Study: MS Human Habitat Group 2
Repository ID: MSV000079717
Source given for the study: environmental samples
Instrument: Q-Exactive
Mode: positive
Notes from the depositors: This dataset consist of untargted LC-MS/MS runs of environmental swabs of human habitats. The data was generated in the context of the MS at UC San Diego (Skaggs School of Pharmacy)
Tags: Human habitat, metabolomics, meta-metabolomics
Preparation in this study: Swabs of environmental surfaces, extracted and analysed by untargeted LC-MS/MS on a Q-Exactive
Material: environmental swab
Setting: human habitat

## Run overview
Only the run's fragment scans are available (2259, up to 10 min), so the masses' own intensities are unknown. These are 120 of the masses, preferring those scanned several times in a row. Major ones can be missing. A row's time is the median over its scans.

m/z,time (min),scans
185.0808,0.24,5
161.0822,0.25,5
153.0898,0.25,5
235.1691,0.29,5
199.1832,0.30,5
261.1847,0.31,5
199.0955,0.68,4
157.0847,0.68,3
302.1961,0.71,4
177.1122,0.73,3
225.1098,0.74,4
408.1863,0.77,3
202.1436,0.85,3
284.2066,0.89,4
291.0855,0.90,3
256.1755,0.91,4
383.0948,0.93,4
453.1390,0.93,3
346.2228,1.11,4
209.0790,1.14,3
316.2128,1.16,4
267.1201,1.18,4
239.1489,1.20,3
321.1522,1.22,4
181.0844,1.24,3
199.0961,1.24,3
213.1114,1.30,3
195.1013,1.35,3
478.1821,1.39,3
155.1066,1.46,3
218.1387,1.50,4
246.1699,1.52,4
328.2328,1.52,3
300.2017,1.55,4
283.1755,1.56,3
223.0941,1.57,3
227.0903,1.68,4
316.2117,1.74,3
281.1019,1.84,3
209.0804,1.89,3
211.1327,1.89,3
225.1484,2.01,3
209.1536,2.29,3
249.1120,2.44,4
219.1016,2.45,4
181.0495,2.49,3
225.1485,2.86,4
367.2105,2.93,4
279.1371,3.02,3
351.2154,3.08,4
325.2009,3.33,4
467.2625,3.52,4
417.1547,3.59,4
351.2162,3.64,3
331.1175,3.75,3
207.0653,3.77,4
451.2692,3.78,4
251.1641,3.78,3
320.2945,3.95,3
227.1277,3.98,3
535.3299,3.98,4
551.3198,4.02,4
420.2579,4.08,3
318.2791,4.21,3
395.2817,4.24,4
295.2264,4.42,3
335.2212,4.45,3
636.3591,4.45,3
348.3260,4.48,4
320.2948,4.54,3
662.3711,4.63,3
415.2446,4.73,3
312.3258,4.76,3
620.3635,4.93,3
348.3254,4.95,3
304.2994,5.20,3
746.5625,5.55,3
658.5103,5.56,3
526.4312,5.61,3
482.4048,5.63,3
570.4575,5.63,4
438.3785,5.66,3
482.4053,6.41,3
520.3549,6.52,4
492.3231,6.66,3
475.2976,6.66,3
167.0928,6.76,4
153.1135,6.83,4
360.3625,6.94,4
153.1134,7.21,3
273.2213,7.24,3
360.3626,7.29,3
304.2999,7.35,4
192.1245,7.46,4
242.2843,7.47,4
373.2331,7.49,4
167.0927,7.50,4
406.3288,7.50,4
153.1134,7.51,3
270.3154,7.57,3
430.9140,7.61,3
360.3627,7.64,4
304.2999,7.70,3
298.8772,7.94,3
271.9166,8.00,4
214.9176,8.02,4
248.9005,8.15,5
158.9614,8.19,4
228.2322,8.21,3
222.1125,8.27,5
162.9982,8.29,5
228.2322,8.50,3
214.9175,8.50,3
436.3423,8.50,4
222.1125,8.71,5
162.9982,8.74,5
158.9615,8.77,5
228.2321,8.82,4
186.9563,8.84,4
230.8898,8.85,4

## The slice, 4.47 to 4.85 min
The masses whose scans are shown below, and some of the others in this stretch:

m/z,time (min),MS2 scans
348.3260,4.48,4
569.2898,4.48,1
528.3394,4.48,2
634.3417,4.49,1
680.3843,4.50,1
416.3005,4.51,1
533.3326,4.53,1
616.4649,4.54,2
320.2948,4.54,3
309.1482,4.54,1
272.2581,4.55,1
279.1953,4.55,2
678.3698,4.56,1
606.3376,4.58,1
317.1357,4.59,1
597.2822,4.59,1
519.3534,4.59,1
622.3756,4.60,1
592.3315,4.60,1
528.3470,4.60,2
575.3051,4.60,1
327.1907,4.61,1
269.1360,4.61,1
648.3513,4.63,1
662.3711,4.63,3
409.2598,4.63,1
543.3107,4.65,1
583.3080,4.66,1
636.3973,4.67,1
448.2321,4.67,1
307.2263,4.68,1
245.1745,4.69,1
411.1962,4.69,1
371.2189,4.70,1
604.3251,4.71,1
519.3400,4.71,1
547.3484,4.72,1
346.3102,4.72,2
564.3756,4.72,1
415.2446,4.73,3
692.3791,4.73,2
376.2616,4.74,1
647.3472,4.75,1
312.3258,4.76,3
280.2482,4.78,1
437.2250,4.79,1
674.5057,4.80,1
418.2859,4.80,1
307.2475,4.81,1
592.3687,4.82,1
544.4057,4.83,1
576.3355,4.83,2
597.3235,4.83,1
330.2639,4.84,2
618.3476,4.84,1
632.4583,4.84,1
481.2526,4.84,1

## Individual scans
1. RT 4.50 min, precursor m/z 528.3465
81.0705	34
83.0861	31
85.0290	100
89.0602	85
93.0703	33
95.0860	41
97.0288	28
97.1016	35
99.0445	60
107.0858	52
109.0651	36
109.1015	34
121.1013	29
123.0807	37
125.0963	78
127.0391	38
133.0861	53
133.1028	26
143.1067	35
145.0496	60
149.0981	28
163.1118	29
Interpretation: Small ions: 163.1118 C11H15O+, 143.1067 C8H15O2+, 127.0391 C6H7O3+, 125.0963 C8H13O+, 123.0807 C8H11O+, 121.1013 C9H13+, 109.1015 C8H13+, 109.0651 C7H9O+, 107.0858 C8H11+, 99.0445 C5H7O2+, 97.1016 C7H13+, 97.0288 C5H5O2+, 95.0860 C7H11+, 93.0703 C7H9+, 89.0602 C4H9O2+, 85.0290 C4H5O2+, 83.0861 C6H11+, 81.0705 C6H9+. Formula: undetermined. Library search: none.

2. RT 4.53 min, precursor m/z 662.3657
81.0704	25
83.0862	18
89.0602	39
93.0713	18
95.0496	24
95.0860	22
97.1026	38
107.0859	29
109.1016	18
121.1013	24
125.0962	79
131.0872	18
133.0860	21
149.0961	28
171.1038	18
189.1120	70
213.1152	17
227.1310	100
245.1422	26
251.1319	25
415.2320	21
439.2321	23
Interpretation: Small ions: 149.0961 C10H13O+, 125.0962 C8H13O+, 121.1013 C9H13+, 109.1016 C8H13+, 107.0859 C8H11+, 95.0860 C7H11+, 95.0496 C6H7O+, 89.0602 C4H9O2+, 83.0862 C6H11+, 81.0704 C6H9+. Formula: undetermined. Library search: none.

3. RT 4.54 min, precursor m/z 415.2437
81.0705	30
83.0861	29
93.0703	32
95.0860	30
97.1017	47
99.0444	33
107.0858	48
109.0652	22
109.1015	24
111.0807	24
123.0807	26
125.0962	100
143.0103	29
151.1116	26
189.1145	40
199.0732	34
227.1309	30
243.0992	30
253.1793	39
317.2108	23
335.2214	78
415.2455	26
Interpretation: Ion formula probably C18H40O8P+. This scan alone may not settle the call. Estimated probability 0.54.
Candidates for C18H39O8P [M+H]+, with the chance of each: 8% bis(2-butoxyethyl) 2-(3-hydroxybutoxy)ethyl phosphate, CCCCOCCOP(=O)(OCCOCCCC)OCCOCCC(C)O; 5% bis(2-butoxyethyl) 2-(4-hydroxybutoxy)ethyl phosphate, CCCCOCCOP(=O)(OCCOCCCC)OCCOCCCCO; 87% none of these
Peaks: 81.0705 C6H9+; 83.0861 C6H11+; 93.0703 C7H9+; 95.0860 C7H11+; 97.1017 C7H13+; 99.0444 C5H7O2+; 107.0858 C8H11+; 109.0652 C7H9O+; 109.1015 C8H13+; 111.0807 C7H11O+; 123.0807 C8H11O+; 125.0962 C8H13O+; 143.0103 C2H8O5P+; 151.1116 C10H15O+; 199.0732 C6H16O5P+; 243.0992 C8H20O6P+ (C10H20O2 lost); 253.1793 C15H25O3+; 415.2455 C18H40O8P+ precursor

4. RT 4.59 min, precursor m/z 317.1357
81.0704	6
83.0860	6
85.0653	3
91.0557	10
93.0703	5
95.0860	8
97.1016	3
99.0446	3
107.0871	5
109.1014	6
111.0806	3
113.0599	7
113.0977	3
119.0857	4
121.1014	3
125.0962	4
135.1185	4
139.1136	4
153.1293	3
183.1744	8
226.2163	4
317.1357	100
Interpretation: Likely formula C16H22O5 ([M+Na]+, ion C16H22NaO5+).

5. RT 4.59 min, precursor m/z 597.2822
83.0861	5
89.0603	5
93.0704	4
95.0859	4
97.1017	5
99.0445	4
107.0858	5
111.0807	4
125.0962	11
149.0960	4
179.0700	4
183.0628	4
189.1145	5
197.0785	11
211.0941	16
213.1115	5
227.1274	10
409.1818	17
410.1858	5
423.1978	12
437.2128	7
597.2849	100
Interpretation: Small ions: 149.0960 C10H13O+, 125.0962 C8H13O+, 111.0807 C7H11O+, 107.0858 C8H11+, 99.0445 C5H7O2+, 97.1017 C7H13+, 95.0859 C7H11+, 93.0704 C7H9+, 89.0603 C4H9O2+, 83.0861 C6H11+. Formula: undetermined. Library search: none.

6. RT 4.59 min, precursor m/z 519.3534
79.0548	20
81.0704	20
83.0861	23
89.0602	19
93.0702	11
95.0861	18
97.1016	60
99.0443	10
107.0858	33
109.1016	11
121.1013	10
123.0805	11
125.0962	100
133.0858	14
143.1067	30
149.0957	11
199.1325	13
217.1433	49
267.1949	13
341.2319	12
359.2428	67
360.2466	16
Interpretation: Ion formula probably C27H51O9+.
Peaks: 79.0548 C6H7+; 81.0704 C6H9+; 83.0861 C6H11+; 89.0602 C4H9O2+; 93.0702 C7H9+; 95.0861 C7H11+; 97.1016 C7H13+; 99.0443 C5H7O2+; 107.0858 C8H11+; 109.1016 C8H13+; 121.1013 C9H13+; 123.0805 C8H11O+; 125.0962 C8H13O+; 143.1067 C8H15O2+; 149.0957 C10H13O+; 199.1325 C11H19O3+; 217.1433 C11H21O4+; 267.1949 C16H27O3+; 341.2319 C19H33O5+ (C8H18O4 lost); 359.2428 C19H35O6+ (C8H16O3 lost)

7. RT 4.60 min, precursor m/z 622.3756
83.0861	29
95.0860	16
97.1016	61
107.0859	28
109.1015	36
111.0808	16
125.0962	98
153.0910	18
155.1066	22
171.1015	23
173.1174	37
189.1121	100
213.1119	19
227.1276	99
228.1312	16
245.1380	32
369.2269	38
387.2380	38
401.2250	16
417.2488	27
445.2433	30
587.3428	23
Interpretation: Small ions: 173.1174 C9H17O3+, 171.1015 C9H15O3+, 155.1066 C9H15O2+, 125.0962 C8H13O+, 111.0808 C7H11O+, 109.1015 C8H13+, 107.0859 C8H11+, 97.1016 C7H13+, 95.0860 C7H11+, 83.0861 C6H11+. Formula: undetermined. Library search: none.

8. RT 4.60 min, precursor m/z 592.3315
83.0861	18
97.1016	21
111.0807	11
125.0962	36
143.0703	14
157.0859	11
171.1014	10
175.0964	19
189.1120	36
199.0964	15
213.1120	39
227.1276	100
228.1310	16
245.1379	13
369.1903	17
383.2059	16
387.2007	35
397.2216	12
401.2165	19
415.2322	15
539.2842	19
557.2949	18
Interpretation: Ion formula probably C28H50NO12+.
Peaks: 83.0861 C6H11+; 97.1016 C7H13+; 111.0807 C7H11O+; 125.0962 C8H13O+; 143.0703 C7H11O3+; 157.0859 C8H13O3+; 171.1014 C9H15O3+; 175.0964 C8H15O4+; 189.1120 C9H17O4+; 199.0964 C10H15O4+; 213.1120 C11H17O4+; 227.1276 C12H19O4+; 245.1379 C12H21O5+; 369.1903 C19H29O7+; 383.2059 C20H31O7+; 387.2007 C19H31O8+; 397.2216 C21H33O7+ (C7H17NO5 lost); 401.2165 C20H33O8+ (C8H17NO4 lost); 415.2322 C21H35O8+ (C7H15NO4 lost); 539.2842 C28H43O10+ (2 H2O + NH3 lost); 557.2949 C28H45O11+ (H2O + NH3 lost)

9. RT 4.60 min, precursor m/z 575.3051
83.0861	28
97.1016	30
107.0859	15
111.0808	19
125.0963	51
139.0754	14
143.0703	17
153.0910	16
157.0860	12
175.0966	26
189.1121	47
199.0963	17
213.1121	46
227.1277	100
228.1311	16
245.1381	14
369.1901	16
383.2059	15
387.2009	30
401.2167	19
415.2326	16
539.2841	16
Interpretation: Ion formula probably C28H47O12+.
Peaks: 83.0861 C6H11+; 97.1016 C7H13+; 107.0859 C8H11+; 111.0808 C7H11O+; 125.0963 C8H13O+; 139.0754 C8H11O2+; 143.0703 C7H11O3+; 153.0910 C9H13O2+; 157.0860 C8H13O3+; 175.0966 C8H15O4+; 189.1121 C9H17O4+; 199.0963 C10H15O4+; 213.1121 C11H17O4+; 227.1277 C12H19O4+; 245.1381 C12H21O5+; 369.1901 C19H29O7+; 383.2059 C20H31O7+ (C8H16O5 lost); 387.2009 C19H31O8+ (C9H16O4 lost); 401.2167 C20H33O8+ (C8H14O4 lost); 415.2326 C21H35O8+ (C7H12O4 lost); 539.2841 C28H43O10+ (2 H2O lost)

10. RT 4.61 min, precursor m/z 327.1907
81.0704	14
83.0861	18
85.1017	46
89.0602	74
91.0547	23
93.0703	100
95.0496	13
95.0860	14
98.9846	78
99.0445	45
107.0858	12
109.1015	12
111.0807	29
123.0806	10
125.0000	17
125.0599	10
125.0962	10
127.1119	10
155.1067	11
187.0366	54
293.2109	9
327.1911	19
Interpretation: Small ions: 155.1067 C9H15O2+, 127.1119 C8H15O+, 125.0962 C8H13O+, 125.0599 C7H9O2+, 123.0806 C8H11O+, 111.0807 C7H11O+, 109.1015 C8H13+, 107.0858 C8H11+, 99.0445 C5H7O2+, 95.0860 C7H11+, 95.0496 C6H7O+, 93.0703 C7H9+, 91.0547 C7H7+, 89.0602 C4H9O2+, 85.1017 C6H13+, 83.0861 C6H11+, 81.0704 C6H9+. Formula: undetermined. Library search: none.

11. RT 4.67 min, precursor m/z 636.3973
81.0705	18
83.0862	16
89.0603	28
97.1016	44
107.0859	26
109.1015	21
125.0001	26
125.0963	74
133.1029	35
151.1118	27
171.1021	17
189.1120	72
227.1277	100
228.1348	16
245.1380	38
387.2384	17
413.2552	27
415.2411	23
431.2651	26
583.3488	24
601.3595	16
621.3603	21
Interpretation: The ion is C31H58NO12+. Estimated probability 0.90.
Peaks: 81.0705 C6H9+; 83.0862 C6H11+; 89.0603 C4H9O2+; 97.1016 C7H13+; 107.0859 C8H11+; 109.1015 C8H13+; 125.0963 C8H13O+; 151.1118 C10H15O+; 171.1021 C9H15O3+; 189.1120 C9H17O4+; 227.1277 C12H19O4+; 245.1380 C12H21O5+; 387.2384 C20H35O7+; 413.2552 C22H37O7+; 431.2651 C22H39O8+; 583.3488 C31H51O10+ (2 H2O + NH3 lost); 601.3595 C31H53O11+ (H2O + NH3 lost)

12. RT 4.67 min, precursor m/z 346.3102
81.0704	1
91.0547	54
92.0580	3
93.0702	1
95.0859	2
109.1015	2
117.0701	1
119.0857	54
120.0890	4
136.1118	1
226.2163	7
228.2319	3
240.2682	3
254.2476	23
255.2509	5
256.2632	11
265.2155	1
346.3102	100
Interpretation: The ion is C23H40NO+. Estimated probability 0.99.
Peaks: 91.0547 C7H7+; 119.0857 C9H11+; 226.2163 C14H28NO+ (C9H12 lost); 228.2319 C14H30NO+ (C9H10 lost); 240.2682 C16H34N+ (C7H6O lost); 254.2476 C16H32NO+ (C7H8 lost); 256.2632 C16H34NO+ (C7H6 lost); 346.3102 C23H40NO+ precursor

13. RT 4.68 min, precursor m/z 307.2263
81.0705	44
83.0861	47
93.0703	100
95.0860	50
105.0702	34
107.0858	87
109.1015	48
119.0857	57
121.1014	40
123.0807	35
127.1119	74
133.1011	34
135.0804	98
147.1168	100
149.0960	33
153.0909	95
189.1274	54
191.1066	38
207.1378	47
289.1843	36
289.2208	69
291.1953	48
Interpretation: Likely formula C19H30O3 ([M+H]+, ion C19H31O3+). Estimated probability 0.80.
Peaks: 81.0705 C6H9+; 83.0861 C6H11+; 93.0703 C7H9+; 95.0860 C7H11+; 105.0702 C8H9+; 107.0858 C8H11+; 109.1015 C8H13+ (C11H18O3 lost); 119.0857 C9H11+ (C10H20O3 lost); 121.1014 C9H13+ (C10H18O3 lost); 123.0807 C8H11O+ (C11H20O2 lost); 127.1119 C8H15O+ (C11H16O2 lost); 135.0804 C9H11O+ (C10H20O2 lost); 147.1168 C11H15+ (C8H16O3 lost); 149.0960 C10H13O+ (C9H18O2 lost); 153.0909 C9H13O2+ (C10H18O lost); 189.1274 C13H17O+ (C6H14O2 lost); 191.1066 C12H15O2+ (C7H16O lost); 207.1378 C13H19O2+ (C6H12O lost); 291.1953 C18H27O3+ (CH4 lost)

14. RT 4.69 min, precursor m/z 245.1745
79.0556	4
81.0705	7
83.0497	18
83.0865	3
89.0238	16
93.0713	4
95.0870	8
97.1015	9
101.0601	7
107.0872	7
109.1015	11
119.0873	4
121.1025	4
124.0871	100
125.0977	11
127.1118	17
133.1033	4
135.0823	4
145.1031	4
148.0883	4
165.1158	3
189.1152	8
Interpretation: Small ions: 127.1118 C8H15O+, 124.0871 C6H10N3+, 109.1015 C8H13+, 101.0601 C5H9O2+, 97.1015 C7H13+, 89.0238 C3H5O3+, 83.0497 C5H7O+, 81.0705 C6H9+. Formula: undetermined. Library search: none.

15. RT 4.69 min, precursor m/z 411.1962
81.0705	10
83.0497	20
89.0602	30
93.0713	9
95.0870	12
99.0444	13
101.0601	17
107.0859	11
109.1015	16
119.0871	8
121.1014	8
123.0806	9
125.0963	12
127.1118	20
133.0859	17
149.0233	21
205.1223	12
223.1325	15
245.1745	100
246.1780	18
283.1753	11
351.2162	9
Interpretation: Small ions: 127.1118 C8H15O+, 125.0963 C8H13O+, 123.0806 C8H11O+, 121.1014 C9H13+, 109.1015 C8H13+, 107.0859 C8H11+, 101.0601 C5H9O2+, 99.0444 C5H7O2+, 89.0602 C4H9O2+, 83.0497 C5H7O+, 81.0705 C6H9+. Ranked ion formulas (unconfirmed): C16H31N2O10+, score 0.10. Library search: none.

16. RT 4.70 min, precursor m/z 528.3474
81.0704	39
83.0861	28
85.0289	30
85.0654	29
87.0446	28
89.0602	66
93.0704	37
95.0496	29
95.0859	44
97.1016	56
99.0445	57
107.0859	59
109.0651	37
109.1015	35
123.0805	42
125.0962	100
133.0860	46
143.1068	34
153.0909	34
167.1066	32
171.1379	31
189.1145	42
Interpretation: Small ions: 171.1379 C10H19O2+, 143.1068 C8H15O2+, 125.0962 C8H13O+, 123.0805 C8H11O+, 109.1015 C8H13+, 109.0651 C7H9O+, 107.0859 C8H11+, 99.0445 C5H7O2+, 97.1016 C7H13+, 95.0859 C7H11+, 95.0496 C6H7O+, 93.0704 C7H9+, 89.0602 C4H9O2+, 87.0446 C4H7O2+, 85.0654 C5H9O+, 85.0289 C4H5O2+, 83.0861 C6H11+, 81.0704 C6H9+. Formula: undetermined. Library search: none.

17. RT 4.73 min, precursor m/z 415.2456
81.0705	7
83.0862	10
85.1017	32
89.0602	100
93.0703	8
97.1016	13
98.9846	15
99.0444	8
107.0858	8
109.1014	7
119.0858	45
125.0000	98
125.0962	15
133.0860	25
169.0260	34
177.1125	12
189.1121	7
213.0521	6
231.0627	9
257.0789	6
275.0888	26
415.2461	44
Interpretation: Tentatively CCCCCCCCCCOCCOCCOCCOCCOP(=O)(O)O or a related isomer (C18H39O8P, [M+H]+). Estimated probability 0.57. Class: Organic phosphoric acids and derivatives.
Peaks: 81.0705 C6H9+; 83.0862 C6H11+; 85.1017 C6H13+; 89.0602 C4H9O2+; 93.0703 C7H9+; 97.1016 C7H13+; 98.9846 H4O4P+; 99.0444 C5H7O2+; 107.0858 C8H11+; 109.1014 C8H13+; 119.0858 C9H11+; 125.0000 C2H6O4P+; 125.0962 C8H13O+; 169.0260 C4H10O5P+; 177.1125 C8H17O4+; 189.1121 C9H17O4+; 213.0521 C6H14O6P+; 231.0627 C6H16O7P+ (C12H24O lost); 257.0789 C8H18O7P+ (C10H22O lost); 275.0888 C8H20O8P+ (C10H20 lost); 415.2461 C18H40O8P+ precursor

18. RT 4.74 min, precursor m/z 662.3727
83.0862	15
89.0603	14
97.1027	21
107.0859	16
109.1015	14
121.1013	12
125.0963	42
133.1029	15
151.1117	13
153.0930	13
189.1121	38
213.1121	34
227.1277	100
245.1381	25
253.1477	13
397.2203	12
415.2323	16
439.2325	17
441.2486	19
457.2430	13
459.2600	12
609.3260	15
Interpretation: Ion formula probably C32H56NO13+. This scan alone may not settle the call. Estimated probability 0.71.
Peaks: 83.0862 C6H11+; 89.0603 C4H9O2+; 107.0859 C8H11+; 109.1015 C8H13+; 121.1013 C9H13+; 125.0963 C8H13O+; 151.1117 C10H15O+; 189.1121 C9H17O4+; 213.1121 C11H17O4+; 227.1277 C12H19O4+; 245.1381 C12H21O5+; 415.2323 C21H35O8+; 439.2325 C23H35O8+; 441.2486 C23H37O8+; 457.2430 C23H37O9+; 459.2600 C23H39O9+; 609.3260 C32H49O11+ (2 H2O + NH3 lost)

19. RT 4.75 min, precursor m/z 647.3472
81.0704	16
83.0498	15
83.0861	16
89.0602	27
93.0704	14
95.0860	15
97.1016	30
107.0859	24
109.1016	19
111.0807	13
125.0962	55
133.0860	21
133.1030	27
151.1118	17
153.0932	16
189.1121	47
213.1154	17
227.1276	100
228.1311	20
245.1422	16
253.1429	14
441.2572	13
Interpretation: Small ions: 151.1118 C10H15O+, 125.0962 C8H13O+, 111.0807 C7H11O+, 109.1016 C8H13+, 107.0859 C8H11+, 97.1016 C7H13+, 95.0860 C7H11+, 93.0704 C7H9+, 89.0602 C4H9O2+, 83.0861 C6H11+, 83.0498 C5H7O+, 81.0704 C6H9+. Formula: undetermined. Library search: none.

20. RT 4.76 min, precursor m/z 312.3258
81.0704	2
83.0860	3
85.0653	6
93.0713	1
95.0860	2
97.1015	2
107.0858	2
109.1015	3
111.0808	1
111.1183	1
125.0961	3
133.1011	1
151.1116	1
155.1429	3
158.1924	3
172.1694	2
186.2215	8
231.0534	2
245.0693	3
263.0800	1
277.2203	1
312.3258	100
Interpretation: Ion formula probably C20H42NO+. Estimated probability 0.61.
Peaks: 81.0704 C6H9+; 83.0860 C6H11+; 85.0653 C5H9O+; 95.0860 C7H11+; 97.1015 C7H13+; 107.0858 C8H11+; 109.1015 C8H13+; 111.0808 C7H11O+; 125.0961 C8H13O+; 155.1429 C10H19O+ (C10H23N lost); 172.1694 C10H22NO+ (C10H20 lost); 186.2215 C12H28N+ (C8H14O lost); 312.3258 C20H42NO+ precursor

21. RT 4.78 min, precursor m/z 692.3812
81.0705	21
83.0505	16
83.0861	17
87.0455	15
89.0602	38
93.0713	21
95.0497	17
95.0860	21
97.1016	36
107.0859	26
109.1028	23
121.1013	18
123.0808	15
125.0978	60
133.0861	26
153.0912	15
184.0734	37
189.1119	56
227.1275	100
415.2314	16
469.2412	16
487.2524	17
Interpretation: Small ions: 123.0808 C8H11O+, 121.1013 C9H13+, 107.0859 C8H11+, 97.1016 C7H13+, 95.0860 C7H11+, 95.0497 C6H7O+, 89.0602 C4H9O2+, 83.0861 C6H11+, 81.0705 C6H9+. Formula: undetermined. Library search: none.

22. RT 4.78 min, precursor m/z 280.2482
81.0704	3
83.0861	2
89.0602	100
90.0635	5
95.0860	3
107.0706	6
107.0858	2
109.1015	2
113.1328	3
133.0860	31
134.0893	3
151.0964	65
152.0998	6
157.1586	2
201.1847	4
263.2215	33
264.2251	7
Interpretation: Tentatively 2-[2-(2-octoxyethoxy)ethoxy]ethanol, CCCCCCCCOCCOCCOCCO or a related isomer (C14H30O4, [M+NH4]+). Estimated probability 0.52. Class: Organooxygen compounds.
Candidates for C14H30O4 [M+NH4]+, with the chance of each: 43% 2-[2-(2-octoxyethoxy)ethoxy]ethanol, CCCCCCCCOCCOCCOCCO; 57% none of these
Peaks: 107.0706 C4H11O3+ (C10H23NO lost); 151.0964 C6H15O4+ (C8H19N lost); 263.2215 C14H31O4+ (NH3 lost)

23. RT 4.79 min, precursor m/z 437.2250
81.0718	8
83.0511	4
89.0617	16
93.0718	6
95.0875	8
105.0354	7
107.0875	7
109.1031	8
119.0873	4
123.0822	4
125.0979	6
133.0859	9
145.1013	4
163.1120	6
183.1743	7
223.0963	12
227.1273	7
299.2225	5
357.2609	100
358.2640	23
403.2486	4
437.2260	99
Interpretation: Elutes with scan 17, and together they fit one molecule, C18H39O8P, as [M+H]+ there and [M+Na]+ here. So this ion is probably C18H39NaO8P+.
Peaks: 145.1013 C11H13+; 163.1120 C11H15O+; 183.1743 C12H23O+; 223.0963 C12H15O4+; 227.1273 C12H19O4+; 299.2225 C17H31O4+; 357.2609 C18H38NaO5+ (HPO3 lost); 437.2260 C18H39NaO8P+ precursor

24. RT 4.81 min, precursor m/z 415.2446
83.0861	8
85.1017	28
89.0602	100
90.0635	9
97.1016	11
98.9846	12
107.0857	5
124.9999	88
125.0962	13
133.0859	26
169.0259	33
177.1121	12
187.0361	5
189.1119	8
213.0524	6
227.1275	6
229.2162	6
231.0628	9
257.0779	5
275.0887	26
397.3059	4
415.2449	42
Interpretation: Tentatively CCCCCCCCCCOCCOCCOCCOCCOP(=O)(O)O or a related isomer (C18H39O8P, [M+H]+). Estimated probability 0.57. Class: Organic phosphoric acids and derivatives.
Peaks: 83.0861 C6H11+; 85.1017 C6H13+; 89.0602 C4H9O2+; 97.1016 C7H13+; 98.9846 H4O4P+; 107.0857 C8H11+; 124.9999 C2H6O4P+; 125.0962 C8H13O+; 169.0259 C4H10O5P+; 177.1121 C8H17O4+; 187.0361 C4H12O6P+; 189.1119 C9H17O4+; 213.0524 C6H14O6P+; 227.1275 C12H19O4+; 229.2162 C14H29O2+ (C4H11O6P lost); 231.0628 C6H16O7P+ (C12H24O lost); 257.0779 C8H18O7P+ (C10H22O lost); 275.0887 C8H20O8P+ (C10H20 lost); 415.2449 C18H40O8P+ precursor

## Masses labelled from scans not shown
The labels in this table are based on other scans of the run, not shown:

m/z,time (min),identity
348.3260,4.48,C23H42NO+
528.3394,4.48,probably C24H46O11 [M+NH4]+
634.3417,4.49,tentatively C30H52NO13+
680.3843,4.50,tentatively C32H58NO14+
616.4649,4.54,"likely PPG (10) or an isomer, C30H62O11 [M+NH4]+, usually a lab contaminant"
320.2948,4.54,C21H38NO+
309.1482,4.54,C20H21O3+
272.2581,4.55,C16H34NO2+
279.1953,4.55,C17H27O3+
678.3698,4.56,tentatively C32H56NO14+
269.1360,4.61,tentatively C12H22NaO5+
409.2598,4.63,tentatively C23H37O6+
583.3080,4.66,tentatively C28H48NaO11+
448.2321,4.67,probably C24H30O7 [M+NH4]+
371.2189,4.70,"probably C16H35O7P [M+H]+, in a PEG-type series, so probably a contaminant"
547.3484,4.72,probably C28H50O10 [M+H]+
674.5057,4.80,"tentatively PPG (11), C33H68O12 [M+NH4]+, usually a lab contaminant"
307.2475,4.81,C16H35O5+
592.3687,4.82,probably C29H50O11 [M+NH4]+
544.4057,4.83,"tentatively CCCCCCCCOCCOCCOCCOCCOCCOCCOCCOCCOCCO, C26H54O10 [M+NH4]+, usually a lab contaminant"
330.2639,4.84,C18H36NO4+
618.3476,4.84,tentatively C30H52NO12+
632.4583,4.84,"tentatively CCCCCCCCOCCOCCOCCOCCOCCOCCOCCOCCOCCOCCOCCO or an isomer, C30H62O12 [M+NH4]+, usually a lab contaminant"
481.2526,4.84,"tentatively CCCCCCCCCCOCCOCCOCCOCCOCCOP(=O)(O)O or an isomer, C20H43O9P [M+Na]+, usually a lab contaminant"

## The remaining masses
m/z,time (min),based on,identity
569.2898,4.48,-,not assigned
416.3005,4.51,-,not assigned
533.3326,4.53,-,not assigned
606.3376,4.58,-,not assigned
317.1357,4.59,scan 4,probably C16H22O5 [M+Na]+
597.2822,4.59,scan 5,not assigned
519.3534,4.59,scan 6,tentatively C27H51O9+
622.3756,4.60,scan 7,not assigned
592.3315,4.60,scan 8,tentatively C28H50NO12+
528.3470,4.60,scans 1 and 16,not assigned
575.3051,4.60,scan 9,tentatively C28H47O12+
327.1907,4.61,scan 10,not assigned
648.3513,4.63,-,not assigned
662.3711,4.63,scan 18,tentatively C32H56NO13+
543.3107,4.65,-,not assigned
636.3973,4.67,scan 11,C31H58NO12+
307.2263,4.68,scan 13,probably C19H30O3 [M+H]+
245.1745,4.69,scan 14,not assigned
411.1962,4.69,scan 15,not assigned
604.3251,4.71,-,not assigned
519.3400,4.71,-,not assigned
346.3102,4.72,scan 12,C23H40NO+
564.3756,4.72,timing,probably [M+NH4]+ of the molecule that gives 547.3484 (C28H50O10)
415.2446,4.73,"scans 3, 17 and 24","tentatively CCCCCCCCCCOCCOCCOCCOCCOP(=O)(O)O or an isomer, C18H39O8P [M+H]+, usually a lab contaminant"
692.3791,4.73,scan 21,not assigned
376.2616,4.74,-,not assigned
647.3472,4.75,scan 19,not assigned
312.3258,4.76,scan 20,tentatively C20H42NO+
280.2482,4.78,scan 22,"tentatively 2-[2-(2-octoxyethoxy)ethoxy]ethanol or an isomer, C14H30O4 [M+NH4]+, usually a lab contaminant"
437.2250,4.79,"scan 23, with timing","probably [M+Na]+ of the molecule that gives 415.2446 (tentatively CCCCCCCCCCOCCOCCOCCOCCOP(=O)(O)O or an isomer), usually a lab contaminant"
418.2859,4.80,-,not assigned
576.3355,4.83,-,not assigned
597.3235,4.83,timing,probably [M+Na]+ of the molecule that gives 592.3687 (C29H50O11)

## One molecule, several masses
- At 4.72 min, 2 masses probably come from one molecule, C28H50O10: 547.3484 [M+H]+ and 564.3756 [M+NH4]+.
- At 4.73 min, 2 masses probably come from one molecule, tentatively CCCCCCCCCCOCCOCCOCCOCCOP(=O)(O)O or an isomer (C18H39O8P), usually a lab contaminant: 415.2446 [M+H]+ and 437.2250 [M+Na]+.
- At 4.82 min, 2 masses probably come from one molecule, C29H50O11: 592.3687 [M+NH4]+ and 597.3235 [M+Na]+.